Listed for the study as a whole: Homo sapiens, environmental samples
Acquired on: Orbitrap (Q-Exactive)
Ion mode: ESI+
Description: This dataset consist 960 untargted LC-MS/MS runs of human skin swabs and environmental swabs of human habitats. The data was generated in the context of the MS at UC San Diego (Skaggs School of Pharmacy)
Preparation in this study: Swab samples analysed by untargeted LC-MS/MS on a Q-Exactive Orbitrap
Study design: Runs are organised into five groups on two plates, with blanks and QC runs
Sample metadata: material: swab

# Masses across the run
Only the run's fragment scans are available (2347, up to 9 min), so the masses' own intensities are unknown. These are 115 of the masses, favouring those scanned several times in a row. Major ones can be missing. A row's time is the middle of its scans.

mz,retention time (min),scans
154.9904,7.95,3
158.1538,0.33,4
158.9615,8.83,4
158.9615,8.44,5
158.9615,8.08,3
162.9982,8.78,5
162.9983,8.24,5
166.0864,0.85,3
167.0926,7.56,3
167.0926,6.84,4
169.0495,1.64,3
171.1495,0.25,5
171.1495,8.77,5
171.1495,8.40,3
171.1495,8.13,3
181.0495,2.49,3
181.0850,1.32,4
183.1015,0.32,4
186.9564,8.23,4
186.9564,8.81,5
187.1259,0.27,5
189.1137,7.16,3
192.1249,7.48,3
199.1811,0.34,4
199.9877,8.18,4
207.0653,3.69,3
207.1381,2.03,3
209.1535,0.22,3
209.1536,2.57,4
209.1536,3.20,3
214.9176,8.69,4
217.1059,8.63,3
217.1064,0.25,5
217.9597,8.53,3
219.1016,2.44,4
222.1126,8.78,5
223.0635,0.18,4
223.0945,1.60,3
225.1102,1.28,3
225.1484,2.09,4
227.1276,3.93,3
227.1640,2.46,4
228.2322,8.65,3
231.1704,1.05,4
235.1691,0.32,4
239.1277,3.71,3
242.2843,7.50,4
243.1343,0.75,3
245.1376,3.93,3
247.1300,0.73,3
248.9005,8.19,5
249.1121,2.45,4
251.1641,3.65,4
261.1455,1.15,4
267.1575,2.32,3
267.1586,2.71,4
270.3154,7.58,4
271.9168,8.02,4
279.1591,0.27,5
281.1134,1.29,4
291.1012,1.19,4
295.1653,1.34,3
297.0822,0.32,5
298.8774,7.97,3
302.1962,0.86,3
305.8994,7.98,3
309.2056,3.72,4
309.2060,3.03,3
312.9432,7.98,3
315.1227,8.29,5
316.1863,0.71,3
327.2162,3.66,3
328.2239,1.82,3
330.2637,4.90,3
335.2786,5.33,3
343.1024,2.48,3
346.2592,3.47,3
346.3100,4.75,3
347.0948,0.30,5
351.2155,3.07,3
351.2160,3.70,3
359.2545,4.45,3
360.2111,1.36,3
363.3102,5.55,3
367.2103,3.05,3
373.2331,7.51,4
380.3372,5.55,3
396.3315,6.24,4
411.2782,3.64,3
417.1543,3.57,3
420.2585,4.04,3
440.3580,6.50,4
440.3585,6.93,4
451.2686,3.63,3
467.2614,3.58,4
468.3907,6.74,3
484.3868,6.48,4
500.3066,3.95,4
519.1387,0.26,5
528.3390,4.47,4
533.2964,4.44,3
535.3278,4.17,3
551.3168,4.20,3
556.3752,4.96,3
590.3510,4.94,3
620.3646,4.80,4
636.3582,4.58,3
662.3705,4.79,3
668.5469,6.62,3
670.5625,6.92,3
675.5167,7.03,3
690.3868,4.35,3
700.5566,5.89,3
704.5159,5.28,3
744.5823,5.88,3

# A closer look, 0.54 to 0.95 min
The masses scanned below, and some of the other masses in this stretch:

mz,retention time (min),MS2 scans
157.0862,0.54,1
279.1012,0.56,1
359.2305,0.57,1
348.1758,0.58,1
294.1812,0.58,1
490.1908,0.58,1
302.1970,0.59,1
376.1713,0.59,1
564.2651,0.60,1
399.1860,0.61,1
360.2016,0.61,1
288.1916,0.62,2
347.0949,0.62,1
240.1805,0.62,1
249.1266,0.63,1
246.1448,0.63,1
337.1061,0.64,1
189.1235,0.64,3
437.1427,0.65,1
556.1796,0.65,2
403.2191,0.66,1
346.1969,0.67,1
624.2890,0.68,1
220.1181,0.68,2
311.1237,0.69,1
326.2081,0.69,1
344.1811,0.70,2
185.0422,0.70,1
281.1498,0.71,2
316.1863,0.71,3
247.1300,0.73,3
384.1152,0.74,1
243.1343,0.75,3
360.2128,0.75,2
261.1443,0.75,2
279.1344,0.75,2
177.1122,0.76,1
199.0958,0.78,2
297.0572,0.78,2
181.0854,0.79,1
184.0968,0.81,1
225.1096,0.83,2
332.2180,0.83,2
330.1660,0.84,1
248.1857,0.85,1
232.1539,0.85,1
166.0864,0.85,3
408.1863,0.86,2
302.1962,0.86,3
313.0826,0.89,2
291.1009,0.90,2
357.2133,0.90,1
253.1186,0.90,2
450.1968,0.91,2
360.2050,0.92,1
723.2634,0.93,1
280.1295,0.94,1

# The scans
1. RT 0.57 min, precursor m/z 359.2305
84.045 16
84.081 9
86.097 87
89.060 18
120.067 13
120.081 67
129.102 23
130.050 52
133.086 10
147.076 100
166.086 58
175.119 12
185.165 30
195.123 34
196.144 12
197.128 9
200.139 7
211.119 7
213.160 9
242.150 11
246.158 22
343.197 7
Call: Likely formula C16H30N4O5 ([M+H]+, ion C16H31N4O5+). This scan alone may not settle the call.
Assigned peaks:
  84.045 = C4H6NO+
  84.081 = C5H10N+
  86.097 = C5H12N+
  89.060 = C4H9O2+
  120.067 = C4H10NO3+
  120.081 = C8H10N+
  129.102 = C6H13N2O+
  130.050 = C5H8NO3+
  133.086 = C6H13O3+
  147.076 = C5H11N2O3+
  166.086 = C9H12NO2+ (C7H19N3O3 lost)
  175.119 = C6H15N4O2+ (C10H16O3 lost)
  185.165 = C10H21N2O+ (C6H10N2O4 lost)
  195.123 = C8H19O5+ (C8H12N4 lost)
  196.144 = C10H18N3O+ (C6H13NO4 lost)
  200.139 = C9H18N3O2+ (C7H13NO3 lost)
  211.119 = C9H15N4O2+ (C7H16O3 lost)
  213.160 = C11H21N2O2+ (C5H10N2O3 lost)
  242.150 = C11H20N3O3+ (C5H11NO2 lost)
  343.197 = C15H27N4O5+ (CH4 lost)

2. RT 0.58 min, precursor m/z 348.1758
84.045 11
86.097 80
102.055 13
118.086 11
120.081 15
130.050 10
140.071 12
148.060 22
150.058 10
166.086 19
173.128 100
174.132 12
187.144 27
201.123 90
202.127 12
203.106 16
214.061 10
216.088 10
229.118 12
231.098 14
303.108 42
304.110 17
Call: Likely formula C14H25N3O7 ([M+H]+, ion C14H26N3O7+).
Possible structures for C14H25N3O7 [M+H]+ (probability):
  Leu-Ser-Glu, CC(C)CC(N)C(=O)NC(CO)C(=O)NC(CCC(=O)O)C(=O)O, p=0.17
  not listed, p=0.83
Assigned peaks:
  84.045 = C4H6NO+
  86.097 = C5H12N+
  102.055 = C4H8NO2+
  118.086 = C5H12NO2+
  120.081 = C8H10N+
  130.050 = C5H8NO3+
  140.071 = C7H10NO2+
  148.060 = C5H10NO4+
  166.086 = C9H12NO2+ (C5H14N2O5 lost)
  173.128 = C8H17N2O2+ (C6H9NO5 lost)
  187.144 = C9H19N2O2+ (C5H7NO5 lost)
  201.123 = C9H17N2O3+ (C5H9NO4 lost)
  229.118 = C10H17N2O4+ (C4H9NO3 lost)
  231.098 = C9H15N2O5+ (C5H11NO2 lost)

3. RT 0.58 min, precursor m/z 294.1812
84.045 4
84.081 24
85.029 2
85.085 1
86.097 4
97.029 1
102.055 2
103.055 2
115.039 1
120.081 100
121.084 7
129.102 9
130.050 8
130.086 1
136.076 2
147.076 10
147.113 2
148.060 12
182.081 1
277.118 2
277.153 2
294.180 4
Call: Ion formula probably C15H24N3O3+.
Assigned peaks:
  84.045 = C4H6NO+
  84.081 = C5H10N+
  120.081 = C8H10N+ (C7H14N2O3 lost)
  129.102 = C6H13N2O+ (C9H11NO2 lost)
  130.050 = C5H8NO3+ (C10H16N2 lost)
  147.076 = C5H11N2O3+ (C10H13N lost)
  294.180 = precursor

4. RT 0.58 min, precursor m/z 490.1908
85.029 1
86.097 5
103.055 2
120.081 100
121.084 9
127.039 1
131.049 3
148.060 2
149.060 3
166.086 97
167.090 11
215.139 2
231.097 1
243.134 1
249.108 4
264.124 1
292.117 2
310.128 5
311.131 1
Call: Likely formula C21H31NO12 ([M+H]+, ion C21H32NO12+).
Assigned peaks:
  86.097 = C5H12N+
  120.081 = C8H10N+
  166.086 = C9H12NO2+
  310.128 = C15H20NO6+ (C6H12O6 lost)

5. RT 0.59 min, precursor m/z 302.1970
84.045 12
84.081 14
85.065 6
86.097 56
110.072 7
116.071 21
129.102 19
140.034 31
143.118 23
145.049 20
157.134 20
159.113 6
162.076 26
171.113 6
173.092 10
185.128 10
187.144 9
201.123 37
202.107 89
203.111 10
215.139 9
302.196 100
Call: [M+H]+ of C15H27NO5; best candidate, uncertain: CC1(C)CC(OC(=O)CCC(=O)O)CC(C)(C)N1CCO. This scan alone may not settle the call.
Possible structures for C15H27NO5 [M+H]+ (probability):
  CC1(C)CC(OC(=O)CCC(=O)O)CC(C)(C)N1CCO, p=0.62
  not listed, p=0.38
Assigned peaks:
  84.045 = C4H6NO+
  84.081 = C5H10N+
  85.065 = C5H9O+
  86.097 = C5H12N+
  116.071 = C5H10NO2+ (C10H18O3 lost)
  140.034 = C6H6NO3+
  145.049 = C6H9O4+ (C9H19NO lost)
  162.076 = C6H12NO4+ (C9H16O lost)
  202.107 = C9H16NO4+ (C6H12O lost)
  302.196 = precursor

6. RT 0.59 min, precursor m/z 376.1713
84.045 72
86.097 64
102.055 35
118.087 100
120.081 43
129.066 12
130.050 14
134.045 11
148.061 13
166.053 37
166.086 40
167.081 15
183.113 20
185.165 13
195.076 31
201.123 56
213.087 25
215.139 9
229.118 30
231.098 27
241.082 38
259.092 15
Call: Likely formula C15H25N3O8 ([M+H]+, ion C15H26N3O8+).
Assigned peaks:
  84.045 = C4H6NO+
  86.097 = C5H12N+
  102.055 = C4H8NO2+
  118.087 = C5H12NO2+
  120.081 = C8H10N+
  129.066 = C5H9N2O2+
  130.050 = C5H8NO3+
  134.045 = C4H8NO4+
  148.061 = C5H10NO4+
  166.053 = C11H6N2+•
  166.086 = C9H12NO2+
  167.081 = C8H11N2O2+
  183.113 = C9H15N2O2+ (C6H11NO6 lost)
  185.165 = C10H21N2O+ (C5H5NO7 lost)
  195.076 = C9H11N2O3+ (C6H15NO5 lost)
  201.123 = C9H17N2O3+ (C6H9NO5 lost)
  213.087 = C9H13N2O4+ (C6H13NO4 lost)
  215.139 = C10H19N2O3+ (C5H7NO5 lost)
  229.118 = C10H17N2O4+ (C5H9NO4 lost)
  231.098 = C9H15N2O5+ (C6H11NO3 lost)
  241.082 = C10H13N2O5+ (C5H13NO3 lost)
  259.092 = C10H15N2O6+ (C5H11NO2 lost)

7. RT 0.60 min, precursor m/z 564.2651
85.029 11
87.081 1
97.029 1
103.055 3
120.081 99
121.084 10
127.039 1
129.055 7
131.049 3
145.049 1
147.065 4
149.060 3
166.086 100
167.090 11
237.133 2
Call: Small ions: 129.055 C6H9O3+, 120.081 C8H10N+, 85.029 C4H5O2+. Often a marker: 120.081 (phenylalanine immonium); isomers are possible. Formula: undetermined. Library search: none.

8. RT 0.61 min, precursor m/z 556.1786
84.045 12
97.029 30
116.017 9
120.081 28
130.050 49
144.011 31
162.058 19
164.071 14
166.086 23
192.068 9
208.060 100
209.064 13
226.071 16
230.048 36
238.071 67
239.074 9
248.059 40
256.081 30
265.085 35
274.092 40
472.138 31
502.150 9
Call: Ion formula probably C20H34N3O13S+.
Possible structures for C20H33N3O13S [M+H]+ (probability):
  N-Fructosyl S-(2-carboxypropyl)glutathione, CC(CSCC(NC(=O)CCC(NCC1(O)OCC(O)C(O)C1O)C(=O)O)C(=O)NCC(=O)O)C(=O)O, p=0.15
  CC(CSCC(NC(=O)CCC(NC1(CO)OC(CO)C(O)C1O)C(=O)O)C(=O)NCC(=O)O)C(=O)O, p=0.03
  not listed, p=0.82
Assigned peaks:
  84.045 = C4H6NO+
  97.029 = C5H5O2+
  116.017 = C4H6NOS+
  120.081 = C8H10N+
  130.050 = C5H8NO3+
  144.011 = C5H6NO2S+
  162.058 = C6H12NO2S+
  164.071 = C9H10NO2+
  166.086 = C9H12NO2+
  208.060 = C10H10NO4+
  226.071 = C10H12NO5+
  230.048 = C9H12NO4S+
  238.071 = C11H12NO5+
  248.059 = C9H14NO5S+
  256.081 = C11H14NO6+
  265.085 = C9H17N2O5S+
  274.092 = C11H16NO7+
  472.138 = C19H26N3O9S+
  502.150 = C20H28N3O10S+ (3 H2O lost)

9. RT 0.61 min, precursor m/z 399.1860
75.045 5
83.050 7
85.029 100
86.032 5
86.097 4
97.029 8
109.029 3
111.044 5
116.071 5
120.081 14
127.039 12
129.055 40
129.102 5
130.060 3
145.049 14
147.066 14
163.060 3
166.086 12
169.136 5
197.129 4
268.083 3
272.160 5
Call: Small ions: 129.055 C6H9O3+, 127.039 C6H7O3+, 120.081 C8H10N+, 116.071 C5H10NO2+, 111.044 C6H7O2+, 97.029 C5H5O2+, 85.029 C4H5O2+, 83.050 C5H7O+, 75.045 C3H7O2+. Formula: undetermined. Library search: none.

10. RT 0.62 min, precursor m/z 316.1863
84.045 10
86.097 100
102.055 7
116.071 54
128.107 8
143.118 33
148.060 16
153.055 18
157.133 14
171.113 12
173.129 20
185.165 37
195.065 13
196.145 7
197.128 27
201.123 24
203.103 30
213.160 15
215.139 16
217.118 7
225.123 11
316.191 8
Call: Ion formula probably C14H26N3O5+. Likely class: Carboxylic acids and derivatives.
Possible structures for C14H25N3O5 [M+H]+ (probability):
  Leu-Ser-Pro, CC(C)CC(N)C(=O)NC(CO)C(=O)N1CCCC1C(=O)O, p=0.14
  Ser-Leu-Pro, CC(C)CC(NC(=O)C(N)CO)C(=O)N1CCCC1C(=O)O, p=0.09
  CC(C)CC(N)C(=O)NC(CCC(=O)O)C(=O)NC(C)C=O, p=0.09
  Ser-Ile-Pro, CCC(C)C(NC(=O)C(N)CO)C(=O)N1CCCC1C(=O)O, p=0.08
  Ile-Ser-Pro, CCC(C)C(N)C(=O)NC(CO)C(=O)N1CCCC1C(=O)O, p=0.05
  not listed, p=0.55
Assigned peaks:
  84.045 = C4H6NO+
  86.097 = C5H12N+
  102.055 = C4H8NO2+
  116.071 = C5H10NO2+
  128.107 = C7H14NO+ (C7H12N2O4 lost)
  143.118 = C7H15N2O+ (C7H11NO4 lost)
  148.060 = C5H10NO4+ (C9H16N2O lost)
  153.055 = C8H9O3+ (C6H17N3O2 lost)
  157.133 = C8H17N2O+ (C6H9NO4 lost)
  171.113 = C8H15N2O2+ (C6H11NO3 lost)
  173.129 = C8H17N2O2+ (C6H9NO3 lost)
  185.165 = C10H21N2O+ (C4H5NO4 lost)
  196.145 = C10H18N3O+ (C4H8O4 lost)
  197.128 = C10H17N2O2+ (C4H9NO3 lost)
  201.123 = C9H17N2O3+ (C5H9NO2 lost)
  203.103 = C8H15N2O4+ (C6H11NO lost)
  213.160 = C11H21N2O2+ (C3H5NO3 lost)
  215.139 = C10H19N2O3+ (C4H7NO2 lost)
  217.118 = C9H17N2O4+ (C5H9NO lost)
  225.123 = C11H17N2O3+ (C3H9NO2 lost)

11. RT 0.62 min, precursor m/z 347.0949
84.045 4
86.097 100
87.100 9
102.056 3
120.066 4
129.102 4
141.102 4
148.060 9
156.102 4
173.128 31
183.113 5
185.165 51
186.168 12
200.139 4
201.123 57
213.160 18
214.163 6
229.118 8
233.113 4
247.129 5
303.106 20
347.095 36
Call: Neutral losses: CO2 to 303.106. Small ions: 86.097 C5H12N+. Often a marker: 86.097 (leucine or isoleucine immonium); isomers are possible. Formula: undetermined. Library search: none.

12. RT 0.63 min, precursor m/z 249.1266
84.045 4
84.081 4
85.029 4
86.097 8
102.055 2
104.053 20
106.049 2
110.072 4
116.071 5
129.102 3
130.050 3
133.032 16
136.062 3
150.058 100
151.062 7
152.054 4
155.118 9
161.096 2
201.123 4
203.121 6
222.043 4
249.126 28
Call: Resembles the [M+H]+ spectrum of Glycyl-dl-methionine (CSCCC(NC(=O)CN)C(=O)O, m/z 207.0798); the precursor differs by +C3H6. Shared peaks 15, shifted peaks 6. That gives C10H20N2O3S ([M+H]+). Treat the relationship as a lead only.
Assigned peaks:
  84.045 = C4H6NO+ (C6H15NO2S lost)
  84.081 = C5H10N+ (C5H11NO3S lost)
  86.097 = C5H12N+ (C5H9NO3S lost)
  102.055 = C4H8NO2+ (C6H13NOS lost)
  104.053 = C4H10NS+ (C6H11NO3 lost)
  116.071 = C5H10NO2+ (C5H11NOS lost)
  129.102 = C6H13N2O+ (C4H8O2S lost)
  130.050 = C5H8NO3+ (C5H13NS lost)
  133.032 = C5H9O2S+ (C5H12N2O lost)
  150.058 = C5H12NO2S+ (C5H9NO lost)
  155.118 = C8H15N2O+ (C2H6O2S lost)
  201.123 = C9H17N2O3+ (CH4S lost)
  203.121 = C9H19N2OS+ (CH2O2 lost)
  249.126 = precursor

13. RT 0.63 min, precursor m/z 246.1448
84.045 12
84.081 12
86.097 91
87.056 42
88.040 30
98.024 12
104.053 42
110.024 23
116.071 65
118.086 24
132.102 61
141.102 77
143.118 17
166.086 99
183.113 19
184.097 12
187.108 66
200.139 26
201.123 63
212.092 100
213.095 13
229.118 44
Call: Likely formula C10H19N3O4 ([M+H]+, ion C10H20N3O4+).
Possible structures for C10H19N3O4 [M+H]+ (probability):
  Asparaginyl-Isoleucine, CCC(C)C(NC(=O)C(N)CC(N)=O)C(=O)O, p=0.18
  Asn-Leu, CC(C)CC(NC(=O)C(N)CC(N)=O)C(=O)O, p=0.04
  not listed, p=0.78
Assigned peaks:
  84.045 = C4H6NO+ (C6H14N2O3 lost)
  84.081 = C5H10N+ (C5H10N2O4 lost)
  86.097 = C5H12N+ (C5H8N2O4 lost)
  87.056 = C3H7N2O+ (C7H13NO3 lost)
  88.040 = C3H6NO2+ (C7H14N2O2 lost)
  98.024 = C4H4NO2+ (C6H16N2O2 lost)
  110.024 = C5H4NO2+
  116.071 = C5H10NO2+ (C5H10N2O2 lost)
  118.086 = C5H12NO2+ (C5H8N2O2 lost)
  132.102 = C6H14NO2+ (C4H6N2O2 lost)
  141.102 = C7H13N2O+ (C3H7NO3 lost)
  143.118 = C7H15N2O+ (C3H5NO3 lost)
  166.086 = C9H12NO2+
  183.113 = C9H15N2O2+ (CH5NO2 lost)
  184.097 = C9H14NO3+ (CH6N2O lost)
  187.108 = C8H15N2O3+ (C2H5NO lost)
  200.139 = C9H18N3O2+ (CH2O2 lost)
  201.123 = C9H17N2O3+ (CH3NO lost)
  229.118 = C10H17N2O4+ (NH3 lost)

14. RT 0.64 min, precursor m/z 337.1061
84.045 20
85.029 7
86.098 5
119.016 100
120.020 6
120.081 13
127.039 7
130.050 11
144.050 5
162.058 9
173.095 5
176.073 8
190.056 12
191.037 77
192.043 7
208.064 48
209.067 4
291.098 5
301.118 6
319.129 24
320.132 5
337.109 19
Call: [M+H]+ of C12H20N2O7S; probably Glutamyl-S-(C4H7O2)-Cysteine, CC(CSCC(NC(=O)CCC(N)C(=O)O)C(=O)O)C(=O)O or a near isomer. Likely class: Carboxylic acids and derivatives.
Possible structures for C12H20N2O7S [M+H]+ (probability):
  Glutamyl-S-(C4H7O2)-Cysteine, CC(CSCC(NC(=O)CCC(N)C(=O)O)C(=O)O)C(=O)O, p=0.28
  not listed, p=0.72
Assigned peaks:
  84.045 = C4H6NO+
  85.029 = C4H5O2+
  119.016 = C4H7O2S+
  120.081 = C8H10N+
  127.039 = C6H7O3+
  130.050 = C5H8NO3+
  162.058 = C6H12NO2S+ (C6H9NO5 lost)
  176.073 = C7H14NO2S+ (C5H7NO5 lost)
  190.056 = C10H10N2S+•
  191.037 = C7H11O4S+ (C5H10N2O3 lost)
  208.064 = C7H14NO4S+ (C5H7NO3 lost)
  337.109 = precursor

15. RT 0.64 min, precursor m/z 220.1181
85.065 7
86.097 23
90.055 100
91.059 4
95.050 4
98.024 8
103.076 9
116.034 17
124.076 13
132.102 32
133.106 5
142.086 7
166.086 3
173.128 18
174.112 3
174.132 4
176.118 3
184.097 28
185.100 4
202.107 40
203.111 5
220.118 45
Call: Level 3: C9H17NO5 | [M+H]+ | pantothenic acid or isomer | CC(C)(CO)C(O)C(=O)NCCC(=O)O.
Assigned peaks:
  85.065 = C5H9O+ (C4H9NO4 lost)
  86.097 = C5H12N+ (C4H6O5 lost)
  90.055 = C3H8NO2+ (C6H10O3 lost)
  95.050 = C6H7O+
  98.024 = C4H4NO2+
  103.076 = C5H11O2+ (C4H7NO3 lost)
  116.034 = C4H6NO3+ (C5H12O2 lost)
  124.076 = C7H10NO+
  142.086 = C7H12NO2+ (C2H6O3 lost)
  166.086 = C9H12NO2+ (3 H2O lost)
  174.112 = C8H16NO3+ (CH2O2 lost)
  184.097 = C9H14NO3+ (2 H2O lost)
  202.107 = C9H16NO4+ (H2O lost)
  220.118 = precursor

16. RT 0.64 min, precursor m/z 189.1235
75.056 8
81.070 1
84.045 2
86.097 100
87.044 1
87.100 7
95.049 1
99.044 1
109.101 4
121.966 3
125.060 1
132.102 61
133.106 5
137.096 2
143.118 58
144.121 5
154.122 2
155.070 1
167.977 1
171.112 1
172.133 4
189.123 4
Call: Ion formula C8H17N2O3+; adduct and structure open.
Assigned peaks:
  75.056 = C2H7N2O+ (C6H10O2 lost)
  86.097 = C5H12N+ (C3H5NO3 lost)
  132.102 = C6H14NO2+ (C2H3NO lost)
  143.118 = C7H15N2O+ (CH2O2 lost)
  189.123 = precursor

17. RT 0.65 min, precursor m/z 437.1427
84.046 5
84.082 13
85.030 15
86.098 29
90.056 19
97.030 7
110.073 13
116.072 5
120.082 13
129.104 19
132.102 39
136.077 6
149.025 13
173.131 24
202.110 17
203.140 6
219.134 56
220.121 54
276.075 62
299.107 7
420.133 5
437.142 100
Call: Small ions: 132.102 C6H14NO2+. Formula: undetermined. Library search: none.

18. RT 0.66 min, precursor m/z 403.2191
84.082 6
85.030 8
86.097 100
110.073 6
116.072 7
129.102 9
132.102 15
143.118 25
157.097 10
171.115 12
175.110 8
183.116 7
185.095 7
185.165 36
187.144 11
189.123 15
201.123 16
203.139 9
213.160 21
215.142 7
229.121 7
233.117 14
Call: Likely formula C17H30N4O7 ([M+H]+, ion C17H31N4O7+).
Assigned peaks:
  86.097 = C5H12N+
  129.102 = C6H13N2O+
  132.102 = C6H14NO2+
  143.118 = C7H15N2O+
  157.097 = C7H13N2O2+
  185.165 = C10H21N2O+
  187.144 = C9H19N2O2+
  189.123 = C8H17N2O3+
  201.123 = C9H17N2O3+
  203.139 = C9H19N2O3+
  213.160 = C11H21N2O2+ (C6H10N2O5 lost)
  233.117 = C14H17O3+

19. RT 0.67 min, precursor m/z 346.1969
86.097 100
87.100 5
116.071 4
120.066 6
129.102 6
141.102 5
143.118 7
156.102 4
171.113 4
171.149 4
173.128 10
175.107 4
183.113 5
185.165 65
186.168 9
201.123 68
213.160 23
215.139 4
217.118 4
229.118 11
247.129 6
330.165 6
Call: Likely formula C15H27N3O6 ([M+H]+, ion C15H28N3O6+).
Possible structures for C15H27N3O6 [M+H]+ (probability):
  Leu-Asp-Val, CC(C)CC(N)C(=O)NC(CC(=O)O)C(=O)NC(C(=O)O)C(C)C, p=0.05
  Ile-Asp-Val, CCC(C)C(N)C(=O)NC(CC(=O)O)C(=O)NC(C(=O)O)C(C)C, p=0.05
  Leu-Val-Asp, CC(C)CC(N)C(=O)NC(C(=O)NC(CC(=O)O)C(=O)O)C(C)C, p=0.04
  Asp-Leu-Val, CC(C)CC(NC(=O)C(N)CC(=O)O)C(=O)NC(C(=O)O)C(C)C, p=0.03
  not listed, p=0.83
Assigned peaks:
  86.097 = C5H12N+
  116.071 = C5H10NO2+
  120.066 = C4H10NO3+
  129.102 = C6H13N2O+
  141.102 = C7H13N2O+
  143.118 = C7H15N2O+
  171.149 = C9H19N2O+ (C6H9NO5 lost)
  173.128 = C8H17N2O2+ (C7H11NO4 lost)
  175.107 = C7H15N2O3+ (C8H13NO3 lost)
  183.113 = C9H15N2O2+ (C6H13NO4 lost)
  185.165 = C10H21N2O+ (C5H7NO5 lost)
  201.123 = C9H17N2O3+ (C6H11NO3 lost)
  213.160 = C11H21N2O2+ (C4H7NO4 lost)
  217.118 = C9H17N2O4+ (C6H11NO2 lost)
  229.118 = C10H17N2O4+ (C5H11NO2 lost)
  247.129 = C10H19N2O5+ (C5H9NO lost)
  330.165 = C14H24N3O6+ (CH4 lost)

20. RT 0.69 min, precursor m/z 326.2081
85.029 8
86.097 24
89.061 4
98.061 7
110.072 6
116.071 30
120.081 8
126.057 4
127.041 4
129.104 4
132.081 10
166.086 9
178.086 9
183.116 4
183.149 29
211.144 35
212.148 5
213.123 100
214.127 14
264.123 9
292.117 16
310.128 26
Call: Likely formula C16H27N3O4 ([M+H]+, ion C16H28N3O4+).
Possible structures for C16H27N3O4 [M+H]+ (probability):
  Ile-Pro-Pro, CCC(C)C(N)C(=O)N1CCCC1C(=O)N1CCCC1C(=O)O, p=0.23
  Leu-Pro-Pro, CC(C)CC(N)C(=O)N1CCCC1C(=O)N1CCCC1C(=O)O, p=0.21
  not listed, p=0.56
Assigned peaks:
  85.029 = C4H5O2+
  86.097 = C5H12N+
  98.061 = C5H8NO+
  110.072 = C5H8N3+
  116.071 = C5H10NO2+
  120.081 = C8H10N+
  132.081 = C9H10N+ (C7H18N2O4 lost)
  166.086 = C9H12NO2+ (C7H16N2O2 lost)
  178.086 = C10H12NO2+ (C6H16N2O2 lost)
  183.149 = C10H19N2O+ (C6H9NO3 lost)
  211.144 = C11H19N2O2+ (C5H9NO2 lost)
  213.123 = C10H17N2O3+ (C6H11NO lost)

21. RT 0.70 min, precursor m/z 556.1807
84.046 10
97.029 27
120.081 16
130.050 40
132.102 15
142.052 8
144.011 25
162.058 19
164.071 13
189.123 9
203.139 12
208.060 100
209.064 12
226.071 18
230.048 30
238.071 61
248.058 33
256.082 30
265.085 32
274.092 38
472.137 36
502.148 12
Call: Ion formula probably C20H34N3O13S+.
Possible structures for C20H33N3O13S [M+H]+ (probability):
  N-Fructosyl S-(2-carboxypropyl)glutathione, CC(CSCC(NC(=O)CCC(NCC1(O)OCC(O)C(O)C1O)C(=O)O)C(=O)NCC(=O)O)C(=O)O, p=0.15
  CC(CSCC(NC(=O)CCC(NC1(CO)OC(CO)C(O)C1O)C(=O)O)C(=O)NCC(=O)O)C(=O)O, p=0.03
  not listed, p=0.82
Assigned peaks:
  97.029 = C5H5O2+
  120.081 = C8H10N+
  130.050 = C5H8NO3+
  132.102 = C6H14NO2+
  144.011 = C5H6NO2S+
  164.071 = C9H10NO2+
  189.123 = C8H17N2O3+
  203.139 = C9H19N2O3+
  208.060 = C10H10NO4+
  226.071 = C10H12NO5+
  238.071 = C11H12NO5+
  256.082 = C11H14NO6+
  274.092 = C11H16NO7+
  472.137 = C19H26N3O9S+
  502.148 = C20H28N3O10S+ (3 H2O lost)

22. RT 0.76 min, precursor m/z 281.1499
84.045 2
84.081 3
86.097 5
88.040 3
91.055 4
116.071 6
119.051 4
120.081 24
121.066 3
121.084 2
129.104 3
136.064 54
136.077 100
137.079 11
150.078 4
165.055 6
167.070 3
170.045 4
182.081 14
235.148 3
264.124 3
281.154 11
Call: Ion formula C14H21N2O4+; adduct and structure open.

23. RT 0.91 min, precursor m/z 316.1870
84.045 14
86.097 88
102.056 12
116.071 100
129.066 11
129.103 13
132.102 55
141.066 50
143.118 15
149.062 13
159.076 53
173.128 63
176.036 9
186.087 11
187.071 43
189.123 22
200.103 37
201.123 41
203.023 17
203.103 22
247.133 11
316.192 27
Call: Likely formula C14H25N3O5 ([M+H]+, ion C14H26N3O5+).
Possible structures for C14H25N3O5 [M+H]+ (probability):
  Leu-Ser-Pro, CC(C)CC(N)C(=O)NC(CO)C(=O)N1CCCC1C(=O)O, p=0.19
  Ser-Leu-Pro, CC(C)CC(NC(=O)C(N)CO)C(=O)N1CCCC1C(=O)O, p=0.12
  Ser-Ile-Pro, CCC(C)C(NC(=O)C(N)CO)C(=O)N1CCCC1C(=O)O, p=0.10
  Ile-Ser-Pro, CCC(C)C(N)C(=O)NC(CO)C(=O)N1CCCC1C(=O)O, p=0.07
  not listed, p=0.52
Assigned peaks:
  84.045 = C4H6NO+
  86.097 = C5H12N+
  102.056 = C4H8NO2+
  116.071 = C5H10NO2+
  129.066 = C5H9N2O2+ (C9H17NO3 lost)
  129.103 = C6H13N2O+ (C8H13NO4 lost)
  132.102 = C6H14NO2+ (C8H12N2O3 lost)
  141.066 = C6H9N2O2+ (C8H17NO3 lost)
  143.118 = C7H15N2O+ (C7H11NO4 lost)
  159.076 = C6H11N2O3+ (C8H15NO2 lost)
  173.128 = C8H17N2O2+ (C6H9NO3 lost)
  186.087 = C7H12N3O3+ (C7H14O2 lost)
  187.071 = C7H11N2O4+ (C7H15NO lost)
  189.123 = C8H17N2O3+ (C6H9NO2 lost)
  200.103 = C8H14N3O3+ (C6H12O2 lost)
  201.123 = C9H17N2O3+ (C5H9NO2 lost)
  203.103 = C8H15N2O4+ (C6H11NO lost)

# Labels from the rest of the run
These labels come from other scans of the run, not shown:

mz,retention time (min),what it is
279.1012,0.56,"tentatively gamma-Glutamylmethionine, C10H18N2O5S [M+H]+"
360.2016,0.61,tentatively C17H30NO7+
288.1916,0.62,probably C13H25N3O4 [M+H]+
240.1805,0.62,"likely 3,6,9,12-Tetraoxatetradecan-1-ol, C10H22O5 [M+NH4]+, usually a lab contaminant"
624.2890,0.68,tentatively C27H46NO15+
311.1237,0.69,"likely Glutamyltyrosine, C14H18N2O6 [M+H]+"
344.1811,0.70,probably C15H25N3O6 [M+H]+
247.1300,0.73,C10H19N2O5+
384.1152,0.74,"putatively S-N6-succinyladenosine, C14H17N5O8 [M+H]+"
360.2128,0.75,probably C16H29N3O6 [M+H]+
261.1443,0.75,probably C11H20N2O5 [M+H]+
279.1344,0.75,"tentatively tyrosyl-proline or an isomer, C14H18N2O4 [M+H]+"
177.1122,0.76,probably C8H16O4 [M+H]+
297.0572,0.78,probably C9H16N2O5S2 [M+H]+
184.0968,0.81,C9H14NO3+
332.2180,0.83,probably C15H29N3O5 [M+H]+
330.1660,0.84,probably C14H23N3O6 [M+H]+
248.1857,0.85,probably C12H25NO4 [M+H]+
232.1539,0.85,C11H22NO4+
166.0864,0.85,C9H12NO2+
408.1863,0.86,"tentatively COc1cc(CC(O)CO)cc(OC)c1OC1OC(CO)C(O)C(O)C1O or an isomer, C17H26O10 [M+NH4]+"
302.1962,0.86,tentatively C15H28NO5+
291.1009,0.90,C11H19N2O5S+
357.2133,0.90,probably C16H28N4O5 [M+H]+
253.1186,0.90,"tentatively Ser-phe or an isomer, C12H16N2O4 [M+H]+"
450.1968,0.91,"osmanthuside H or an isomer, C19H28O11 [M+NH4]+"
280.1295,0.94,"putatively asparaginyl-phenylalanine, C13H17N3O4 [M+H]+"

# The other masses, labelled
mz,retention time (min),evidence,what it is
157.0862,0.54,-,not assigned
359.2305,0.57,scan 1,probably C16H30N4O5 [M+H]+
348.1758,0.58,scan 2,probably C14H25N3O7 [M+H]+
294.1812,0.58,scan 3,tentatively C15H24N3O3+
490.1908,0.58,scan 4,probably C21H31NO12 [M+H]+
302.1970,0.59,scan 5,"tentatively CC1(C)CC(OC(=O)CCC(=O)O)CC(C)(C)N1CCO, C15H27NO5 [M+H]+, usually a lab contaminant"
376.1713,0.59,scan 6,probably C15H25N3O8 [M+H]+
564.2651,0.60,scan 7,not assigned
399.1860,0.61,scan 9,not assigned
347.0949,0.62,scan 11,not assigned
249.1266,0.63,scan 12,probably C10H20N2O3S [M+H]+
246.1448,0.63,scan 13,probably C10H19N3O4 [M+H]+
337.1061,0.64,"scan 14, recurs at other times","likely Glutamyl-S-(C4H7O2)-Cysteine or an isomer, C12H20N2O7S [M+H]+ (perhaps background, or a peak's tail)"
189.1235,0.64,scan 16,C8H17N2O3+
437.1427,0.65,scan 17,not assigned
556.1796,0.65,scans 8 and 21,tentatively C20H34N3O13S+
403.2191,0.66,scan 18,probably C17H30N4O7 [M+H]+
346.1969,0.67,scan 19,probably C15H27N3O6 [M+H]+
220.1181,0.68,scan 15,"tentatively pantothenic acid or an isomer, C9H17NO5 [M+H]+"
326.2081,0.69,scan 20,probably C16H27N3O4 [M+H]+
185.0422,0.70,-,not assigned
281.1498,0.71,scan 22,probably C14H21N2O4+
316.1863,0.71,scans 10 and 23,probably C14H25N3O5 [M+H]+
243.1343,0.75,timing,probably [M+H-H2O]+ of the molecule that gives 261.1443 (C11H20N2O5)
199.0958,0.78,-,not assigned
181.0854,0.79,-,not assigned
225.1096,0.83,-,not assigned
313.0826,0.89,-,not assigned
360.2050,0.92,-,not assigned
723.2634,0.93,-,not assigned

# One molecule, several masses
- At 0.75 min, 2 masses probably come from one molecule, C11H20N2O5: 261.1443 [M+H]+ and 243.1343 [M+H-H2O]+.